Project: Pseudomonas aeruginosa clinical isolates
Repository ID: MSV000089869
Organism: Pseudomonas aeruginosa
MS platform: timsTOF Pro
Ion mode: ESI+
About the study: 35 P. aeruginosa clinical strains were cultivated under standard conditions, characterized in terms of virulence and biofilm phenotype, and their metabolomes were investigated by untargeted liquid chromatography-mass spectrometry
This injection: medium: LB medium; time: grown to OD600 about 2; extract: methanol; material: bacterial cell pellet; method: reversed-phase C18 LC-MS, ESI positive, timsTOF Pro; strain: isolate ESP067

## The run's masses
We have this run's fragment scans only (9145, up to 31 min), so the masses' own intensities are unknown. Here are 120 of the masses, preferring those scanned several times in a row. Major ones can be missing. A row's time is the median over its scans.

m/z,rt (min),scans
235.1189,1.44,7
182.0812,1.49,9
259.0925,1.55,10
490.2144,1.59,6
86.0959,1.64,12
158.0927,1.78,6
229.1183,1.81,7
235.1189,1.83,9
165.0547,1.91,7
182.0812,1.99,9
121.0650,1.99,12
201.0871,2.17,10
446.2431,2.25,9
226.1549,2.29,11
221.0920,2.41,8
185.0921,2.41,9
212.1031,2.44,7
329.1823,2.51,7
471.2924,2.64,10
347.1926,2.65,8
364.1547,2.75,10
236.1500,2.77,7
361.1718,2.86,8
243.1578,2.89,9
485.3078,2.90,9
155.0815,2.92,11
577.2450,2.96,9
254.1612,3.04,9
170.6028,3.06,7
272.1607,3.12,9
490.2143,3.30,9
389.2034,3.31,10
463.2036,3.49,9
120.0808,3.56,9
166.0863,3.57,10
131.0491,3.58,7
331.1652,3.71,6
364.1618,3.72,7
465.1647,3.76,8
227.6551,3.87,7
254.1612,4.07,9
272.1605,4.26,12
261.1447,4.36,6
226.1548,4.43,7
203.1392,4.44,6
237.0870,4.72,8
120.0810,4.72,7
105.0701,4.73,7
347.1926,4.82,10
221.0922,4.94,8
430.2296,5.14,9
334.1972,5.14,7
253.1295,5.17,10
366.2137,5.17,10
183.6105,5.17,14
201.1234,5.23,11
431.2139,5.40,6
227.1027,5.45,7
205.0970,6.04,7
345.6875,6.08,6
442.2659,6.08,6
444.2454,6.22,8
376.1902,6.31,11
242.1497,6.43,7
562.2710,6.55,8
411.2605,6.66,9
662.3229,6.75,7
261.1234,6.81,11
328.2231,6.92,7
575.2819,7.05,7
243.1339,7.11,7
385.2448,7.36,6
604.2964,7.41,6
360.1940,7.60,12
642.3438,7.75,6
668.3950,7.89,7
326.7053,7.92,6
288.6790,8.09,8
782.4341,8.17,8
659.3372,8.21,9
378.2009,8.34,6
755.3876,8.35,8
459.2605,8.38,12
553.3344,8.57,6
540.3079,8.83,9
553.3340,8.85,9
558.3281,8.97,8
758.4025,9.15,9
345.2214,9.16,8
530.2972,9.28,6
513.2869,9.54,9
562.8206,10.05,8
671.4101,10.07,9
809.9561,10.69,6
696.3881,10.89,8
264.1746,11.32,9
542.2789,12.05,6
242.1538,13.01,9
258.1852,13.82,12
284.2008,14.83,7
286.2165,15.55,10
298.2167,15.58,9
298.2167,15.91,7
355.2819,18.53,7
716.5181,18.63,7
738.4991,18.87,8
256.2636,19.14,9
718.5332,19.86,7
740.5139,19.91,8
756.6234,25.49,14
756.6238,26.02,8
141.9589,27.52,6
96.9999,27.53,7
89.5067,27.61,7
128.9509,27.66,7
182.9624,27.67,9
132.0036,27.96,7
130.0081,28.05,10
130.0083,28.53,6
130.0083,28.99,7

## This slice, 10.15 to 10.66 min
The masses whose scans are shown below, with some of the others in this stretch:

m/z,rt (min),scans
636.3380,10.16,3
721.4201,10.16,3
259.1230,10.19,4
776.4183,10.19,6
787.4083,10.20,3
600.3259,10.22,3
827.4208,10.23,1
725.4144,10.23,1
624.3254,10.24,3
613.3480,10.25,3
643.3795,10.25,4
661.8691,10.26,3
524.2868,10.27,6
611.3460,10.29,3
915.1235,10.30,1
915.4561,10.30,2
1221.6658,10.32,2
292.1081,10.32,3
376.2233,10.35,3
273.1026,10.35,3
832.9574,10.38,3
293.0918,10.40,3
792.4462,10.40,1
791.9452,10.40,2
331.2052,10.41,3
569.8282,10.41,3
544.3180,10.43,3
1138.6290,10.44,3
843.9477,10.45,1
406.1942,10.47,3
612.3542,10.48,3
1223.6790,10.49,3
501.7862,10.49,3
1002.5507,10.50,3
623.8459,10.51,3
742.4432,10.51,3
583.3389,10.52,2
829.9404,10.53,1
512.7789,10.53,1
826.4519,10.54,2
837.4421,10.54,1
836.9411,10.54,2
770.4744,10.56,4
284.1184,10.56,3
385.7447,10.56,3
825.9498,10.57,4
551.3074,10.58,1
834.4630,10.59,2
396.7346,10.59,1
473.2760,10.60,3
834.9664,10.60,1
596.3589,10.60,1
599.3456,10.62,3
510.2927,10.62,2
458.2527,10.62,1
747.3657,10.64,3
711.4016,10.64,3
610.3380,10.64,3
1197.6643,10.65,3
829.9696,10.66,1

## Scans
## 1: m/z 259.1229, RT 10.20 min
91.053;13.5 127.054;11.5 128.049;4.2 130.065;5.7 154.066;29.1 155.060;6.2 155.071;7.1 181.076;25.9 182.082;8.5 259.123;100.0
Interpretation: Ion C18H15N2+, likely [M+H]+ of C18H14N2; structure open.
Possible structures for C18H14N2 [M+H]+ (probability): 1-benzyl-9H-pyrido[3,4-b]indole, c1ccc(Cc2nccc3c2[nH]c2ccccc23)cc1: 26% | Marinoquinoline C, c1ccc(Cc2nc3ccccc3c3cc[nH]c23)cc1: 5% | something else: 69%
Peak formulas, by exact mass: 91.053 C7H7+ | 127.054 C10H7+ | 128.049 C9H6N+ | 130.065 C9H8N+ | 154.066 C11H8N+ | 155.060 C10H7N2+ | 181.076 C12H9N2+ (C6H6 lost) | 259.123 C18H15N2+ precursor

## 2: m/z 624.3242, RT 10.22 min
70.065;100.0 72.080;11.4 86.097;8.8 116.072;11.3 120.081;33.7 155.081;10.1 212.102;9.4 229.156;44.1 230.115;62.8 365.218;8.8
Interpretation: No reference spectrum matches. Formula: undetermined. Small ions: 155.081 C7H11N2O2+, 120.081 C8H10N+, 86.097 C5H12N+, 72.080 C4H10N+, 70.065 C4H8N+. Commonly read as 120.081 (phenylalanine immonium), 70.065 (proline immonium), though other structures fit.

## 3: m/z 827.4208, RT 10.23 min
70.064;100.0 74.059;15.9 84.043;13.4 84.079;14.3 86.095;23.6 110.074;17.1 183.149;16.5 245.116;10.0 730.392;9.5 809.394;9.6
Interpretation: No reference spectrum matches. Formula: undetermined.

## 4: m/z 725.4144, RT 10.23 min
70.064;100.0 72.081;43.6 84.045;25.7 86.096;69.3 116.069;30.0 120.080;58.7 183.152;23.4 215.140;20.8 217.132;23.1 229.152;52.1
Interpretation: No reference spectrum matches. Formula: undetermined. Small ions: 120.080 C8H10N+, 84.045 C4H6NO+, 72.081 C4H10N+. Commonly read as 120.080 (phenylalanine immonium), 84.045 (glutamate or glutamine fragment), though other structures fit.

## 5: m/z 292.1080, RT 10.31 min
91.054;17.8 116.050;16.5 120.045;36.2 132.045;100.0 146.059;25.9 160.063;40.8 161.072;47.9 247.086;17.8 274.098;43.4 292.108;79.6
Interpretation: Ion C17H14N3O2+, likely [M+H]+ of C17H13N3O2; structure open.
Possible structures for C17H13N3O2 [M+H]+ (probability): O=C1Nc2ccccc2C1Cc1nc2ccccc2c(=O)[nH]1 (in silico): 13% | O=c1c2ccccc2nc2n1C1Nc3ccccc3C1(O)C2: 8% | something else: 79%
Peak formulas, by exact mass: 91.054 C7H7+ | 116.050 C8H6N+ | 120.045 C7H6NO+ | 132.045 C8H6NO+ | 146.059 C9H8NO+ | 160.063 C9H8N2O+• | 161.072 C9H9N2O+ | 274.098 C17H12N3O+ (H2O lost) | 292.108 C17H14N3O2+ precursor

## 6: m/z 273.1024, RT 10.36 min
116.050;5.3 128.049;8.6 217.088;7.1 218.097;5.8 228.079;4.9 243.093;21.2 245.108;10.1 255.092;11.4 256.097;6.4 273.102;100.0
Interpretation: Ion C18H13N2O+, likely [M+H]+ of C18H12N2O; structure open.
Possible structures for C18H12N2O [M+H]+ (probability): 3-(quinolin-6-ylmethylidene)-1H-indol-2-one, O=C1Nc2ccccc2C1=Cc1ccc2ncccc2c1: 7% | 3-(quinolin-4-ylmethylidene)-1H-indol-2-one, O=C1Nc2ccccc2C1=Cc1ccnc2ccccc12: 4% | something else: 89%
Peak formulas, by exact mass: 116.050 C8H6N+ | 128.049 C9H6N+ | 217.088 C16H11N+• | 218.097 C16H12N+ (C2HNO lost) | 243.093 C17H11N2+ (CH2O lost) | 245.108 C17H13N2+ (CO lost) | 255.092 C18H11N2+ (H2O lost) | 273.102 C18H13N2O+ precursor

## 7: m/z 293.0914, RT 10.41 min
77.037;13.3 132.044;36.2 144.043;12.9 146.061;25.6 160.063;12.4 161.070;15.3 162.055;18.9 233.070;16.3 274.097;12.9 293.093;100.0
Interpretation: Ion C17H13N2O3+, likely [M+H]+ of C17H12N2O3; structure open.
Possible structures for C17H12N2O3 [M+H]+ (probability): O=C1CC2(O)c3ccccc3N3C(=O)c4ccccc4N1C32: 7% | 3-(1,2-benzoxazol-3-yl)-1-phenylpyrrolidine-2,5-dione, O=C1CC(c2noc3ccccc23)C(=O)N1c1ccccc1: 5% | something else: 88%
Peak formulas, by exact mass: 132.044 C8H6NO+ | 146.061 C9H8NO+ | 160.063 C9H8N2O+• | 161.070 C9H9N2O+ | 162.055 C9H8NO2+ | 233.070 C15H9N2O+ (C2H4O2 lost) | 293.093 C17H13N2O3+ precursor

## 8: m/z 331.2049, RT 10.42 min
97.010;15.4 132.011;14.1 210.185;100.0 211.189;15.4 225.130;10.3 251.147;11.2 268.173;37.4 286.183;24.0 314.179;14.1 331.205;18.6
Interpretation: Ion formula C16H31N2O3S+; adduct and structure open. Class: Carboxylic acids and derivatives.
Peak formulas, by exact mass: 132.011 C4H6NO2S+ | 210.185 C13H24NO+ | 225.130 C13H21OS+ | 251.147 C15H23OS+ | 268.173 C15H26NOS+ (CH5NO2 lost) | 286.183 C15H28NO2S+ (CH3NO lost) | 314.179 C16H28NO3S+ (NH3 lost) | 331.205 C16H31N2O3S+ precursor

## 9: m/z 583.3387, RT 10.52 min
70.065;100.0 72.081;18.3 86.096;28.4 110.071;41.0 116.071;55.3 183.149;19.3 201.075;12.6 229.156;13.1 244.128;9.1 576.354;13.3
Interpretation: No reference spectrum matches. Formula: undetermined. Small ions: 116.071 C5H10NO2+, 110.071 C5H8N3+, 86.096 C5H12N+, 72.081 C4H10N+, 70.065 C4H8N+. Commonly read as 110.071 (histidine immonium), 86.096 (leucine or isoleucine immonium), 70.065 (proline immonium), though other structures fit.

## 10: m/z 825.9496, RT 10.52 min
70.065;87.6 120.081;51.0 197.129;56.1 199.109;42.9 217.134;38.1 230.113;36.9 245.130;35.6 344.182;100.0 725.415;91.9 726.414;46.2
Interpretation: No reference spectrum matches. Formula: undetermined. Small ions: 120.081 C8H10N+, 70.065 C4H8N+. Commonly read as 120.081 (phenylalanine immonium), 70.065 (proline immonium), though other structures fit.

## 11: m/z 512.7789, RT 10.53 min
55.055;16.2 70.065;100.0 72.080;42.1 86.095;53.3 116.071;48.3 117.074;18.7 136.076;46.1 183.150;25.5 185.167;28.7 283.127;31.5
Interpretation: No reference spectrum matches. Formula: undetermined. Small ions: 136.076 C8H10NO+, 116.071 C5H10NO2+, 70.065 C4H8N+, 55.055 C4H7+. Commonly read as 136.076 (tyrosine immonium), 70.065 (proline immonium), though other structures fit.

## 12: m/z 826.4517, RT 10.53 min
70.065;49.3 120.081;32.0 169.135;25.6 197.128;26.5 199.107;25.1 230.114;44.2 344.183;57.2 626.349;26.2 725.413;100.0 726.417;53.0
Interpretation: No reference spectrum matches. Formula: undetermined. Small ions: 120.081 C8H10N+, 70.065 C4H8N+. Commonly read as 120.081 (phenylalanine immonium), 70.065 (proline immonium), though other structures fit.

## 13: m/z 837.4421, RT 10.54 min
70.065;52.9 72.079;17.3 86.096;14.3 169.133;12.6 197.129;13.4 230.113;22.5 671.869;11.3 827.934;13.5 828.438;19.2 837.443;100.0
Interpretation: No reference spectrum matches. Formula: undetermined. Small ions: 86.096 C5H12N+, 70.065 C4H8N+. Commonly read as 86.096 (leucine or isoleucine immonium), 70.065 (proline immonium), though other structures fit.

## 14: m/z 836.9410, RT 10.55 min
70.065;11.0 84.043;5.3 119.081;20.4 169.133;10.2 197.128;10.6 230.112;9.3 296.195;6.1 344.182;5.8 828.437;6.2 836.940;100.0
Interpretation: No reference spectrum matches. Formula: undetermined. Small ions: 70.065 C4H8N+. Commonly read as 70.065 (proline immonium), though other structures fit.

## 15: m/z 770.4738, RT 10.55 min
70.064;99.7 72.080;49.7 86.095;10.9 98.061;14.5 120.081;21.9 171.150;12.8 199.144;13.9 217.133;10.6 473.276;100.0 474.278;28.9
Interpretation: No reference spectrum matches. Formula: undetermined. Small ions: 171.150 C9H19N2O+, 120.081 C8H10N+, 72.080 C4H10N+. Commonly read as 120.081 (phenylalanine immonium), though other structures fit.

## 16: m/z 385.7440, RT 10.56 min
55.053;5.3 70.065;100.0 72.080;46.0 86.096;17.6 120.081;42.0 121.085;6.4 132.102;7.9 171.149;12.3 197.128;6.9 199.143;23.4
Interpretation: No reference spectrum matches. Formula: undetermined. Small ions: 132.102 C6H14NO2+, 120.081 C8H10N+, 72.080 C4H10N+, 70.065 C4H8N+. Commonly read as 120.081 (phenylalanine immonium), 70.065 (proline immonium), though other structures fit.

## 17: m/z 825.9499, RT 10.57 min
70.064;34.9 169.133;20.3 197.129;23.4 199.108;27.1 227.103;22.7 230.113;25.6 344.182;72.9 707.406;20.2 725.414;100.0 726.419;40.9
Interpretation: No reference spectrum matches. Formula: undetermined.

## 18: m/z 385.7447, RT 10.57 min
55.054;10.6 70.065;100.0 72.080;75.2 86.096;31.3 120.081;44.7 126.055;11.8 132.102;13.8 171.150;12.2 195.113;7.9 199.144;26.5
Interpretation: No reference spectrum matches. Formula: undetermined. Small ions: 171.150 C9H19N2O+, 132.102 C6H14NO2+, 126.055 C6H8NO2+, 120.081 C8H10N+, 86.096 C5H12N+, 70.065 C4H8N+, 55.054 C4H7+. Commonly read as 120.081 (phenylalanine immonium), 86.096 (leucine or isoleucine immonium), 70.065 (proline immonium), though other structures fit.

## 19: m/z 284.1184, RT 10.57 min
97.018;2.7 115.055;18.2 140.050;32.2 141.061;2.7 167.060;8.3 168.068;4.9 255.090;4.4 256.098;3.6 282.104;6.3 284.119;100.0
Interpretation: Ion C19H14N3+, likely [M+H]+ of C19H13N3; structure open.
Possible structures for C19H13N3 [M+H]+ (probability): Eudistomin U, c1ccc2c(-c3nccc4c3[nH]c3ccccc34)c[nH]c2c1: 41% | Marinoquinoline E, c1ccc2c(c1)nc(-c1c[nH]c3ccccc13)c1[nH]ccc12: 11% | 4-(1H-indol-2-yl)-3H-pyrrolo[2,3-c]quinoline, c1ccc2[nH]c(-c3nc4ccccc4c4cc[nH]c34)cc2c1: 4% | 2-(1H-indol-3-yl)-1H-perimidine, c1cc2c3c(cccc3c1)NC(c1c[nH]c3ccccc13)=N2: 4% | something else: 40%
Peak formulas, by exact mass: 115.055 C9H7+ | 140.050 C10H6N+ | 167.060 C11H7N2+ | 168.068 C11H8N2+• | 284.119 C19H14N3+ precursor

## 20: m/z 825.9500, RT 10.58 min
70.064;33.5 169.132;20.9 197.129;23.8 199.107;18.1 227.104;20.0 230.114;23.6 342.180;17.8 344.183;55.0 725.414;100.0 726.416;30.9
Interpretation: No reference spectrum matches. Formula: undetermined.

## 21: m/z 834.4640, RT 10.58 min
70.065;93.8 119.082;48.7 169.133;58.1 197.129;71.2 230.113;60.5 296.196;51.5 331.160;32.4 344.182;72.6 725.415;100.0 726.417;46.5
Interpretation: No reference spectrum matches. Formula: undetermined. Small ions: 119.082 C4H11N2O2+, 70.065 C4H8N+. Commonly read as 70.065 (proline immonium), though other structures fit.

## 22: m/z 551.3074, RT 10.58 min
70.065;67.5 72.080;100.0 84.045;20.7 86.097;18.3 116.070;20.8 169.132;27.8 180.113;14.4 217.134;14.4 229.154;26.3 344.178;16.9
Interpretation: Tentative composition C27H43N4O8+.
Peak formulas, by exact mass: 70.065 C4H8N+ | 72.080 C4H10N+ | 84.045 C4H6NO+ | 86.097 C5H12N+ | 116.070 C5H10NO2+ | 180.113 C9H14N3O+ | 217.134 C13H17N2O+ | 229.154 C11H21N2O3+ | 344.178 C24H24O2+•

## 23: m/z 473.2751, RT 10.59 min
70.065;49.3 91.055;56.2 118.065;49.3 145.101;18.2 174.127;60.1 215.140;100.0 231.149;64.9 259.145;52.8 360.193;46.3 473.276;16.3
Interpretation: Tentative composition C25H37N4O5+.
Peak formulas, by exact mass: 70.065 C4H8N+ | 91.055 C7H7+ | 118.065 C8H8N+ | 145.101 C11H13+ | 174.127 C12H16N+ | 231.149 C14H19N2O+ | 259.145 C15H19N2O2+ | 473.276 C25H37N4O5+ precursor

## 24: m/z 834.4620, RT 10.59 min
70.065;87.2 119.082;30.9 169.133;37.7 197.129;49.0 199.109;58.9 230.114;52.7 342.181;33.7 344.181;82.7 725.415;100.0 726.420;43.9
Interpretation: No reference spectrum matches. Formula: undetermined. Small ions: 169.133 C9H17N2O+, 119.082 C4H11N2O2+, 70.065 C4H8N+. Commonly read as 70.065 (proline immonium), though other structures fit.

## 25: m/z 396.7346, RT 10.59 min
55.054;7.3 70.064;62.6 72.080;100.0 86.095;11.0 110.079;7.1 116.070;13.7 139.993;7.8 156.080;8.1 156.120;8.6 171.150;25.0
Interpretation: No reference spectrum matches. Formula: undetermined. Small ions: 156.080 C11H10N+, 116.070 C5H10NO2+, 72.080 C4H10N+, 55.054 C4H7+.

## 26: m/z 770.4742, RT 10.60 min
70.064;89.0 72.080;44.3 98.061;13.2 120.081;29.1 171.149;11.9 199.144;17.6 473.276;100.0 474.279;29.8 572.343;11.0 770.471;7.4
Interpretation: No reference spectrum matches. Formula: undetermined. Small ions: 171.149 C9H19N2O+, 120.081 C8H10N+, 72.080 C4H10N+. Commonly read as 120.081 (phenylalanine immonium), though other structures fit.

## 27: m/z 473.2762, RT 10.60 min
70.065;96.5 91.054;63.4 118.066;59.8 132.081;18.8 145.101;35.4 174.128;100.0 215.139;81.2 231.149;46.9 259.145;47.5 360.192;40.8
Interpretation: Tentative composition C25H37N4O5+.
Peak formulas, by exact mass: 70.065 C4H8N+ | 91.054 C7H7+ | 118.066 C8H8N+ | 132.081 C9H10N+ | 145.101 C11H13+ | 174.128 C12H16N+ | 215.139 C10H19N2O3+ | 231.149 C14H19N2O+ | 259.145 C15H19N2O2+ | 360.192 C19H26N3O4+

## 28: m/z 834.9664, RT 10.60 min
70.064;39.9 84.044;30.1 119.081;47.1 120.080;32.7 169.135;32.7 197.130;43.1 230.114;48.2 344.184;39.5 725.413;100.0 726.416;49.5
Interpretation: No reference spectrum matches. Formula: undetermined. Small ions: 119.081 C4H11N2O2+, 84.044 C4H6NO+. Commonly read as 84.044 (glutamate or glutamine fragment), though other structures fit.

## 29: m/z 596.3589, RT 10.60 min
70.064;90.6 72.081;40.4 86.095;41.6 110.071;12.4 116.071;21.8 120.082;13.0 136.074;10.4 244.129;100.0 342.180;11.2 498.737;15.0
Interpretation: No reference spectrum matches. Formula: undetermined. Small ions: 116.071 C5H10NO2+, 72.081 C4H10N+.

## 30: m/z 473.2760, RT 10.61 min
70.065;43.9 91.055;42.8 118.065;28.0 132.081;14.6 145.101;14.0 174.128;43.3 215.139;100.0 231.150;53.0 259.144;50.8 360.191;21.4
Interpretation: Tentative composition C25H37N4O5+.
Peak formulas, by exact mass: 70.065 C4H8N+ | 91.055 C7H7+ | 118.065 C8H8N+ | 132.081 C9H10N+ | 145.101 C11H13+ | 174.128 C12H16N+ | 215.139 C10H19N2O3+ | 231.150 C14H19N2O+ | 259.144 C15H19N2O2+ | 360.191 C19H26N3O4+

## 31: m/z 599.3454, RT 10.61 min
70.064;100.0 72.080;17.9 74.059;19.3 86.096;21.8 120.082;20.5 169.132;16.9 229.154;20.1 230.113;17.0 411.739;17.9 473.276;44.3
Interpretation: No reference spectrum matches. Formula: undetermined. Small ions: 86.096 C5H12N+. Commonly read as 86.096 (leucine or isoleucine immonium), though other structures fit.

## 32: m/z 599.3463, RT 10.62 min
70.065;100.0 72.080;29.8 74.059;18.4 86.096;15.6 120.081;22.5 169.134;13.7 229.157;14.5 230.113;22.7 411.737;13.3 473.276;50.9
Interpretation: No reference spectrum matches. Formula: undetermined. Small ions: 169.134 C9H17N2O+, 120.081 C8H10N+, 86.096 C5H12N+, 70.065 C4H8N+. Commonly read as 120.081 (phenylalanine immonium), 86.096 (leucine or isoleucine immonium), 70.065 (proline immonium), though other structures fit.

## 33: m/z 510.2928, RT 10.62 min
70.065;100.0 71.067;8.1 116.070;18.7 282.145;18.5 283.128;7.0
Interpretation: Ion C24H40N5O7+, likely [M+H]+ of C24H39N5O7; structure open. Class: Polypeptides. A better scan would help confirm this.
Possible structures for C24H39N5O7 [M+H]+ (probability): CCC(C)C(NC(=O)C1CCCN1C(=O)C(CO)NC(=O)C1CCCN1)C(=O)N1CCCC1C(=O)O (in silico): 14% | CCC(C)C(NC(=O)C1CCCN1C(=O)C1CCCN1C(=O)C(N)CO)C(=O)N1CCCC1C(=O)O (in silico): 5% | something else: 81%
Peak formulas, by exact mass: 70.065 C4H8N+ | 116.070 C5H10NO2+ | 282.145 C13H20N3O4+ | 283.128 C13H19N2O5+

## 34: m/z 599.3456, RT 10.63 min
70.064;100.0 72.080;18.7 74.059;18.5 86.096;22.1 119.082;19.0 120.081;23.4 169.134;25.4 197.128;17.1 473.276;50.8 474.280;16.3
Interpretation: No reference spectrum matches. Formula: undetermined. Small ions: 169.134 C9H17N2O+, 120.081 C8H10N+, 119.082 C4H11N2O2+, 86.096 C5H12N+, 72.080 C4H10N+. Commonly read as 120.081 (phenylalanine immonium), 86.096 (leucine or isoleucine immonium), though other structures fit.

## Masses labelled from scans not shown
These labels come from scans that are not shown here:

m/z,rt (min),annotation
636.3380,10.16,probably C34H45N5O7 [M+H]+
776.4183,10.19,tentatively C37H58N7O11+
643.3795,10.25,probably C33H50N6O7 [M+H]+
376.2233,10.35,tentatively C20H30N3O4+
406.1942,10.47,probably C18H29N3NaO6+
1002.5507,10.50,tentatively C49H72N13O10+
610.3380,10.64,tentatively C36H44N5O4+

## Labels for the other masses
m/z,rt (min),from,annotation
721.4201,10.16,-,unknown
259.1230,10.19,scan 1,probably C18H14N2 [M+H]+
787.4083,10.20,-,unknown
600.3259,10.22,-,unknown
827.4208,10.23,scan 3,unknown
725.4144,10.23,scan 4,unknown
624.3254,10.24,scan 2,unknown
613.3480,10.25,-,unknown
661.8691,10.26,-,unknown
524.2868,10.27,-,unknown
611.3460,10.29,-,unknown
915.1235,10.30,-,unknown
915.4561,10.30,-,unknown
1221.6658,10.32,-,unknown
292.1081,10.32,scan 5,probably C17H13N3O2 [M+H]+
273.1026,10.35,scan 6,probably C18H12N2O [M+H]+
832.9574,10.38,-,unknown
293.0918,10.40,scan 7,probably C17H12N2O3 [M+H]+
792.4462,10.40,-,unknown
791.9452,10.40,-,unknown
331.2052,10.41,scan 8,C16H31N2O3S+
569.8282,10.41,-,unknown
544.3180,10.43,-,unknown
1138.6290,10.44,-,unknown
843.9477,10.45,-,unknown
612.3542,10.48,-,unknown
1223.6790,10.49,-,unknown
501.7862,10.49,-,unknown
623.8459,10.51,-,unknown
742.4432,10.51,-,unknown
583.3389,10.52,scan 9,unknown
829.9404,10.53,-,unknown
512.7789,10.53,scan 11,unknown
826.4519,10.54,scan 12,unknown
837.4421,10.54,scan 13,unknown
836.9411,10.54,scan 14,unknown
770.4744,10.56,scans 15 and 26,unknown
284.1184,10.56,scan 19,probably C19H13N3 [M+H]+
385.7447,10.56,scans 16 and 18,unknown
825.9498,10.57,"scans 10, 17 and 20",unknown
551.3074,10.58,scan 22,tentatively C27H43N4O8+
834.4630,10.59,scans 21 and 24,unknown
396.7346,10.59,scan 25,unknown
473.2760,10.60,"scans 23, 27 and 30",tentatively C25H37N4O5+
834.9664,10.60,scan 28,unknown
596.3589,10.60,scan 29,unknown
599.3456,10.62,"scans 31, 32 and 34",unknown
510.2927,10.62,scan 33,probably C24H39N5O7 [M+H]+
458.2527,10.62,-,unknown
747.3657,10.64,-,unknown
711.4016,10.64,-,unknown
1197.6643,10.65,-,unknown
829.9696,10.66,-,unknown